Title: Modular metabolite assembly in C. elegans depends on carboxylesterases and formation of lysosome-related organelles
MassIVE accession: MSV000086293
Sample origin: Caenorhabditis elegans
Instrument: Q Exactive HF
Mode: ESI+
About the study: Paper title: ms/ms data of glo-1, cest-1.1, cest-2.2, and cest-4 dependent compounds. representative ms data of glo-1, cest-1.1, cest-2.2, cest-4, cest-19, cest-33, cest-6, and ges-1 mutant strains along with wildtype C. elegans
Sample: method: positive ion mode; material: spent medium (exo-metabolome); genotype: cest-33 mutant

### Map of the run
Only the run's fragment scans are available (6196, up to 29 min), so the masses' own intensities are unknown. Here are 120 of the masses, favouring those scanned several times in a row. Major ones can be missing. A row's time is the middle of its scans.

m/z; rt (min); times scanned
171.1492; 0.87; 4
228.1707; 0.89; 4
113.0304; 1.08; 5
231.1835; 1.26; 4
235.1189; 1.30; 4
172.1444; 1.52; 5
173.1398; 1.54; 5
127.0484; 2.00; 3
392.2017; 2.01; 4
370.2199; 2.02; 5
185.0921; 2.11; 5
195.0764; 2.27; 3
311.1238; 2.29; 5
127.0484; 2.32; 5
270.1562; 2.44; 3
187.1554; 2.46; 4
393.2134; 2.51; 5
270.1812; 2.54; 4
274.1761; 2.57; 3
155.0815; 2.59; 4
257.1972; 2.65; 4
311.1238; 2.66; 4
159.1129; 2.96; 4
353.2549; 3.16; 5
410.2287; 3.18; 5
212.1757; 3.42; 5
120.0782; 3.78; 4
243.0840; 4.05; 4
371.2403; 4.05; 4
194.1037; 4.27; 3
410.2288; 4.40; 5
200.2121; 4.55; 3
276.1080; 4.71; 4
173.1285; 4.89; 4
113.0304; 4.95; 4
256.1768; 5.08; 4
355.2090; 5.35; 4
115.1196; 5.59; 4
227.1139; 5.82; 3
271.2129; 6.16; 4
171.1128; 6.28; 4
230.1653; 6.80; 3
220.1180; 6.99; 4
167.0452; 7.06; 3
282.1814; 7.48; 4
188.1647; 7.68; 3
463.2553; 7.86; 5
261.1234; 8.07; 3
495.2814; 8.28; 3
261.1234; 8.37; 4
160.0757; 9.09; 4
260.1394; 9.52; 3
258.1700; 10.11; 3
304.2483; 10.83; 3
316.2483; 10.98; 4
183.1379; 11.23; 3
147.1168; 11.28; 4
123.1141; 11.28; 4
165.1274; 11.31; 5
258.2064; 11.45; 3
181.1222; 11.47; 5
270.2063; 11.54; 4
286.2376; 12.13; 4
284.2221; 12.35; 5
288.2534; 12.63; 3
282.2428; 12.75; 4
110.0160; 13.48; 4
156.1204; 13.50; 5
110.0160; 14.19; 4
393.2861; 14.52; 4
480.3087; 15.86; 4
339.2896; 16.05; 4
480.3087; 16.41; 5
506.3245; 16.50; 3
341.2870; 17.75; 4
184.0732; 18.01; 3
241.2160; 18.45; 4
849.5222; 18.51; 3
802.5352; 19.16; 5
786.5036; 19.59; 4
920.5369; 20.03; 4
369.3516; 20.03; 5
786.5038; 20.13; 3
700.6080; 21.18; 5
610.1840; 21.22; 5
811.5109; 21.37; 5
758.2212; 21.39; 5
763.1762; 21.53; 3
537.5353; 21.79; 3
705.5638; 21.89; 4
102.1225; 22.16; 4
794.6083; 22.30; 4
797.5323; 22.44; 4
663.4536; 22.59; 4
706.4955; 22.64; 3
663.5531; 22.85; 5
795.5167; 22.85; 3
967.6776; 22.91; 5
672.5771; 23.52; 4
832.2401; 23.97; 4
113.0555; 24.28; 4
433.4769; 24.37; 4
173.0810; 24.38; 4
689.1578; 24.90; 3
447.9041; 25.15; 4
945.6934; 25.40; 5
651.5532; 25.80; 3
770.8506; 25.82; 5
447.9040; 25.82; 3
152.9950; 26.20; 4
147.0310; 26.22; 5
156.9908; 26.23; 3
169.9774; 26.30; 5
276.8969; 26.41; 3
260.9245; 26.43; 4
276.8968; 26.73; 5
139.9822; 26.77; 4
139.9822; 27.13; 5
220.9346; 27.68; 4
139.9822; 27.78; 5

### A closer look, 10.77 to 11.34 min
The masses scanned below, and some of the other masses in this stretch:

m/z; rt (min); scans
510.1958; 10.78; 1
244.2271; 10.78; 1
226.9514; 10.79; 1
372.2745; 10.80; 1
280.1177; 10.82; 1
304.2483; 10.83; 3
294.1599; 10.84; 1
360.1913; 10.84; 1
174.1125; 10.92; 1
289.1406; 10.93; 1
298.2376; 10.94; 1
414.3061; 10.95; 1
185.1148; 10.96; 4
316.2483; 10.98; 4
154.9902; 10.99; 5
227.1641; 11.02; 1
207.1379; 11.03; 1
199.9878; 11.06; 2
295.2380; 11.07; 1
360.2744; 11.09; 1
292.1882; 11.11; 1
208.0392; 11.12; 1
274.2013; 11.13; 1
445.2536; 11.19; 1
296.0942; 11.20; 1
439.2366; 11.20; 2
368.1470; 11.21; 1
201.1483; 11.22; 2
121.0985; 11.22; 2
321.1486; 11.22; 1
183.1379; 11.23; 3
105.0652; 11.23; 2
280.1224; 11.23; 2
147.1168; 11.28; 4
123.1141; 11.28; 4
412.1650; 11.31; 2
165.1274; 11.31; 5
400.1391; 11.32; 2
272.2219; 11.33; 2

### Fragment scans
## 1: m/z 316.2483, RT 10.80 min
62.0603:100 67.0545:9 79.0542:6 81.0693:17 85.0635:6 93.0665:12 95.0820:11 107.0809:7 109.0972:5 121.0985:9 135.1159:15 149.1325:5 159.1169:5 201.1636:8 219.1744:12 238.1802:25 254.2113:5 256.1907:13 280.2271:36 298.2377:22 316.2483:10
The ion is C17H34NO4+. Estimated probability 1.00.
Peaks:
  316.2483 C17H34NO4+ (precursor)
  280.2271 C17H30NO2+ (loss of 2 H2O)
  256.1907 C14H26NO3+ (loss of C3H8O)
  254.2113 C15H28NO2+ (loss of C2H6O2)
  238.1802 C14H24NO2+
  219.1744 C15H23O+
  201.1636 C15H21+
  159.1169 C12H15+
  149.1325 C11H17+
  135.1159 C10H15+
  85.0635 C5H9O+
  81.0693 C6H9+
  79.0542 C6H7+
  67.0545 C5H7+
  62.0603 C2H8NO+

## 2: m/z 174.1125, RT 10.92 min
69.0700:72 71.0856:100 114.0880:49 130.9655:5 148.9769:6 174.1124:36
Tentative composition C8H16NO3+. The call may need more than this one scan. Estimated probability 0.84.
Peaks:
  174.1124 C8H16NO3+ (precursor)
  71.0856 C5H11+
  69.0700 C5H9+

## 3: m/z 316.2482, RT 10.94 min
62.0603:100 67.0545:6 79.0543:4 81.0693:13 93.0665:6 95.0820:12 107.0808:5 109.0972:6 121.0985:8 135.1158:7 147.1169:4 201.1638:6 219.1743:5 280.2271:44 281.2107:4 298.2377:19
The ion is C17H34NO4+. Estimated probability 1.00.
Peaks:
  281.2107 C17H29O3+ (loss of H2O + NH3)
  219.1743 C15H23O+
  201.1638 C15H21+
  147.1169 C11H15+
  135.1158 C10H15+
  81.0693 C6H9+
  79.0543 C6H7+
  67.0545 C5H7+
  62.0603 C2H8NO+

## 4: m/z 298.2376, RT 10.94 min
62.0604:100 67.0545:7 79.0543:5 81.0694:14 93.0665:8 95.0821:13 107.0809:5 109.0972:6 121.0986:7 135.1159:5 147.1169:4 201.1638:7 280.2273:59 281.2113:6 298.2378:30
A weak lead: NAE 15:2;O, C17H31NO3, [M+H]+. Estimated probability 0.70.
Peaks:
  298.2378 C17H32NO3+ (precursor)
  201.1638 C15H21+
  147.1169 C11H15+
  135.1159 C10H15+
  81.0694 C6H9+
  79.0543 C6H7+
  67.0545 C5H7+
  62.0604 C2H8NO+

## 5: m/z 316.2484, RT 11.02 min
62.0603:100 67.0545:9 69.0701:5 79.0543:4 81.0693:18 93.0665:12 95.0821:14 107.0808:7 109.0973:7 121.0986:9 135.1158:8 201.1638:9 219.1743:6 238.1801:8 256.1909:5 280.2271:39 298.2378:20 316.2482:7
The ion is C17H34NO4+. Estimated probability 1.00.
Peaks:
  316.2482 C17H34NO4+ (precursor)
  238.1801 C14H24NO2+
  219.1743 C15H23O+
  201.1638 C15H21+
  135.1158 C10H15+
  81.0693 C6H9+
  79.0543 C6H7+
  69.0701 C5H9+
  67.0545 C5H7+
  62.0603 C2H8NO+

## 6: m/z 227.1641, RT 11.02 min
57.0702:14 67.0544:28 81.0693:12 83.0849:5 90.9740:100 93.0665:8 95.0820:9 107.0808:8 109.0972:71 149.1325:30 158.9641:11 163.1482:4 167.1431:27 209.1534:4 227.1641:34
The ion is C13H23O3+. Some main peaks are unassigned, so the spectrum may be mixed.

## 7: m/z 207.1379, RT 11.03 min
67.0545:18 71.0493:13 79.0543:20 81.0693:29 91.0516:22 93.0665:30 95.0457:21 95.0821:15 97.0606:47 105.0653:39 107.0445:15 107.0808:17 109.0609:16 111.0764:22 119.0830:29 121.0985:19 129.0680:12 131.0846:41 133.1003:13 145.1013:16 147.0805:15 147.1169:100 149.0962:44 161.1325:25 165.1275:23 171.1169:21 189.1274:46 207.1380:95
The ion is C13H19O2+. Estimated probability 1.00.
Peaks:
  207.1380 C13H19O2+ (precursor)
  189.1274 C13H17O+ (loss of H2O)
  171.1169 C13H15+ (loss of 2 H2O)
  165.1275 C11H17O+ (loss of C2H2O)
  161.1325 C12H17+ (loss of CH2O2)
  149.0962 C10H13O+ (loss of C3H6O)
  147.1169 C11H15+ (loss of C2H4O2)
  147.0805 C10H11O+ (loss of C3H8O)
  145.1013 C11H13+ (loss of C2H6O2)
  133.1003 C10H13+ (loss of C3H6O2)
  131.0846 C10H11+ (loss of C3H8O2)
  81.0693 C6H9+
  79.0543 C6H7+
  71.0493 C4H7O+
  67.0545 C5H7+

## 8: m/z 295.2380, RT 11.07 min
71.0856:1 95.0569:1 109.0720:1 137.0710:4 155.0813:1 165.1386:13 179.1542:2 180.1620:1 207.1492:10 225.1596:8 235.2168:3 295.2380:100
Likely formula C17H30N2O2 ([M+H]+, ion C17H31N2O2+). Estimated probability 0.83.
Peaks:
  295.2380 C17H31N2O2+ (precursor)
  235.2168 C15H27N2+ (loss of C2H4O2)
  225.1596 C12H21N2O2+ (loss of C5H10)
  207.1492 C12H19N2O+ (loss of C5H12O)
  179.1542 C11H19N2+
  165.1386 C10H17N2+
  155.0813 C7H11N2O2+
  137.0710 C7H9N2O+
  71.0856 C5H11+

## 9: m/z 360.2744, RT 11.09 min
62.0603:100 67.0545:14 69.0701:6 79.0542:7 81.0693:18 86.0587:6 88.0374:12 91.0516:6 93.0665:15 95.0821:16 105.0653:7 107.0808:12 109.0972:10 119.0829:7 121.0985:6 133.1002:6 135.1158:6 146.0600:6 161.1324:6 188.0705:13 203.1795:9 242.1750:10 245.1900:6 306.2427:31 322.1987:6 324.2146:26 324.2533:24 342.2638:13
Likely formula C19H37NO5 ([M+H]+, ion C19H38NO5+).

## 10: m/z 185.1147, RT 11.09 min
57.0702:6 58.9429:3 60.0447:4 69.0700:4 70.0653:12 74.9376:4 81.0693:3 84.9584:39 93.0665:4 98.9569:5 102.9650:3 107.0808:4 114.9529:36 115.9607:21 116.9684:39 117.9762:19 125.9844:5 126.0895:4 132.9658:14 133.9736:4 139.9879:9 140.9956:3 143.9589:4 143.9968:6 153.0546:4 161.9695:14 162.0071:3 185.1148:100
Likely inorganic or metal-containing ion. A better scan would help confirm this. Estimated probability 0.78.

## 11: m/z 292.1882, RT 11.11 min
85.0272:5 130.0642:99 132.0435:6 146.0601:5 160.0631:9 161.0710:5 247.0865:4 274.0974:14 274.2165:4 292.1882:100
Small ions: 132.0435 C8H6NO+, 130.0642 C9H8N+. Commonly read as 130.0642 (indole methylene), though other structures fit.

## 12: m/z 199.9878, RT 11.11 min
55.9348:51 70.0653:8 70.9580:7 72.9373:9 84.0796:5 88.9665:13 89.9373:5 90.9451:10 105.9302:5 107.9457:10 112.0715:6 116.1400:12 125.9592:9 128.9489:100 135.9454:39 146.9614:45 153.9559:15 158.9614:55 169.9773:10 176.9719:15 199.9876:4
Likely inorganic or metal-containing ion. Estimated probability 0.80.

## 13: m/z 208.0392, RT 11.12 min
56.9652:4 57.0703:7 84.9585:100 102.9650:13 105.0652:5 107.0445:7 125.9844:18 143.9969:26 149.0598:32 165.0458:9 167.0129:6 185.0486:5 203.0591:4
Likely inorganic or metal-containing ion. Estimated probability 0.80.

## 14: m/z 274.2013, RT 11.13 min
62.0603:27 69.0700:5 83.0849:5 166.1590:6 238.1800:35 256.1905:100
Tentatively O=C(O)CCCCCCCCCCC(=O)NCCO or a related isomer (C14H27NO4, [M+H]+). Estimated probability 0.52.
Peaks:
  256.1905 C14H26NO3+ (loss of H2O)
  238.1800 C14H24NO2+ (loss of 2 H2O)
  166.1590 C11H20N+
  83.0849 C6H11+
  69.0700 C5H9+
  62.0603 C2H8NO+
Structure candidates for C14H27NO4 [M+H]+, most likely first:
  O=C(O)CCCCCCCCCCC(=O)NCCO 35%
  not listed 65%

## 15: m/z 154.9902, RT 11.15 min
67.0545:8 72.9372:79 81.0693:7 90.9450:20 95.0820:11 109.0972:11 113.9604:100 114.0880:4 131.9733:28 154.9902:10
Likely inorganic or metal-containing ion. Estimated probability 0.80.

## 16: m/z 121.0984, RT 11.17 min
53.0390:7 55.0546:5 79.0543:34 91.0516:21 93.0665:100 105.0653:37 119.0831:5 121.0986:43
Losses from the precursor: C2H4 to 93.0665. Small ions: 105.0653 C3H9N2O2+.

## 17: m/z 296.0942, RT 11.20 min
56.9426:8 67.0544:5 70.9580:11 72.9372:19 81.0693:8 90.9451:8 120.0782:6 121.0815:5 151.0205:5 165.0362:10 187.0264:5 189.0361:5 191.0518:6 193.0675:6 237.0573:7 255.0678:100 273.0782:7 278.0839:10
Probably not a sample metabolite as such: iron adduct ion, FeC14H21N2Na+. Estimated probability 0.71.

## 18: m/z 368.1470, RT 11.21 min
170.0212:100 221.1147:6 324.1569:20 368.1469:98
Tentative composition C19H23NNaO5+. Estimated probability 0.87.
Peaks:
  368.1469 C19H23NNaO5+ (precursor)
  221.1147 C11H18NaO3+
  170.0212 C8H5NNaO2+

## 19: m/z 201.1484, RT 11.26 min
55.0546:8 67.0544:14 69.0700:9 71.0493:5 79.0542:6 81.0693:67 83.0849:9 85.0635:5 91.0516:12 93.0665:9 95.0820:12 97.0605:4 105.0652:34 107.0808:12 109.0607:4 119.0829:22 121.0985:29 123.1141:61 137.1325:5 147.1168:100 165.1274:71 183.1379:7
Likely formula C11H20O3 ([M+H]+, ion C11H21O3+). Estimated probability 0.87.
Peaks:
  183.1379 C11H19O2+ (loss of H2O)
  165.1274 C11H17O+ (loss of 2 H2O)
  147.1168 C11H15+ (loss of 3 H2O)
  137.1325 C10H17+ (loss of CH2O2 + H2O)
  85.0635 C5H9O+
  83.0849 C6H11+
  81.0693 C6H9+
  79.0542 C6H7+
  71.0493 C4H7O+
  69.0700 C5H9+
  67.0544 C5H7+
  55.0546 C4H7+

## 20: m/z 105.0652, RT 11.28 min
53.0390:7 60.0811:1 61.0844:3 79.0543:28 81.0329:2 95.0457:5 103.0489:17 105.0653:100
No annotation.

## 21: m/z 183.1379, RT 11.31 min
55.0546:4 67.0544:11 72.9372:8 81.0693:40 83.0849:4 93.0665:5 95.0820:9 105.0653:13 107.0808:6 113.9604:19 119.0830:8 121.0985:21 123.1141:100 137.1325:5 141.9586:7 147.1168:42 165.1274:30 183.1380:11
Appears at about the same time as scan 19, and together they fit one molecule, C11H20O3, as [M+H]+ there and [M+H-H2O]+ here. So this ion is probably C11H19O2+.

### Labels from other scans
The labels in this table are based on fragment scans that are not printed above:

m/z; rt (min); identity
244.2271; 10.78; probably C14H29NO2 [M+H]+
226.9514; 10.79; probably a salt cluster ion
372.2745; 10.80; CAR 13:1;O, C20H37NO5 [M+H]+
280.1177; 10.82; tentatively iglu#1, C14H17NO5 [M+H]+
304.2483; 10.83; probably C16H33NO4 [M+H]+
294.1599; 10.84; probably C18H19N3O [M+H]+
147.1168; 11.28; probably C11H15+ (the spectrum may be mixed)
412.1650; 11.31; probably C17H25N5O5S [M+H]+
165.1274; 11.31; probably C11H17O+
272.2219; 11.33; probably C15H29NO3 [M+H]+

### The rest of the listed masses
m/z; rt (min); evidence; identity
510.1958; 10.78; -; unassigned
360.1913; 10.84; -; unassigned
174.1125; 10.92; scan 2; tentatively C8H16NO3+
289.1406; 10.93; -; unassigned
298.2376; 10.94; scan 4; tentatively NAE 15:2;O, C17H31NO3 [M+H]+
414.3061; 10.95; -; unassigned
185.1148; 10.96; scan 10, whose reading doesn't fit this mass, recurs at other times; unassigned (perhaps background, or a peak's tail)
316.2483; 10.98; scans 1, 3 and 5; C17H34NO4+
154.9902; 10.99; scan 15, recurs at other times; probably an inorganic or metal-containing ion (perhaps background, or a peak's tail)
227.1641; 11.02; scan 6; probably C13H23O3+ (the spectrum may be mixed)
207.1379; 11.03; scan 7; C13H19O2+
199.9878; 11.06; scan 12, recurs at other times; probably an inorganic or metal-containing ion (perhaps background, or a peak's tail)
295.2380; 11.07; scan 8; probably C17H30N2O2 [M+H]+
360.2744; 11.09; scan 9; probably C19H37NO5 [M+H]+
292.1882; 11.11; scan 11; unassigned
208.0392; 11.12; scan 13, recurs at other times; probably an inorganic or metal-containing ion (perhaps background, or a peak's tail)
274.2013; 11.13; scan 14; tentatively O=C(O)CCCCCCCCCCC(=O)NCCO or an isomer, C14H27NO4 [M+H]+
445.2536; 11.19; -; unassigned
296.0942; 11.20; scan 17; probably an iron adduct ion
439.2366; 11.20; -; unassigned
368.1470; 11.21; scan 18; tentatively C19H23NNaO5+
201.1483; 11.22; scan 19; probably C11H20O3 [M+H]+
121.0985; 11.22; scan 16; unassigned
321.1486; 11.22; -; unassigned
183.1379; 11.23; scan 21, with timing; probably [M+H-H2O]+ of the molecule that gives 201.1483 (C11H20O3)
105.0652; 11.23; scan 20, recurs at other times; unassigned (perhaps background, or a peak's tail)
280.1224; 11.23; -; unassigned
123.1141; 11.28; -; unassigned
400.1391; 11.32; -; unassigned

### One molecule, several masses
- At 11.22 min, 2 masses probably come from one molecule, C11H20O3: 201.1483 [M+H]+ and 183.1379 [M+H-H2O]+.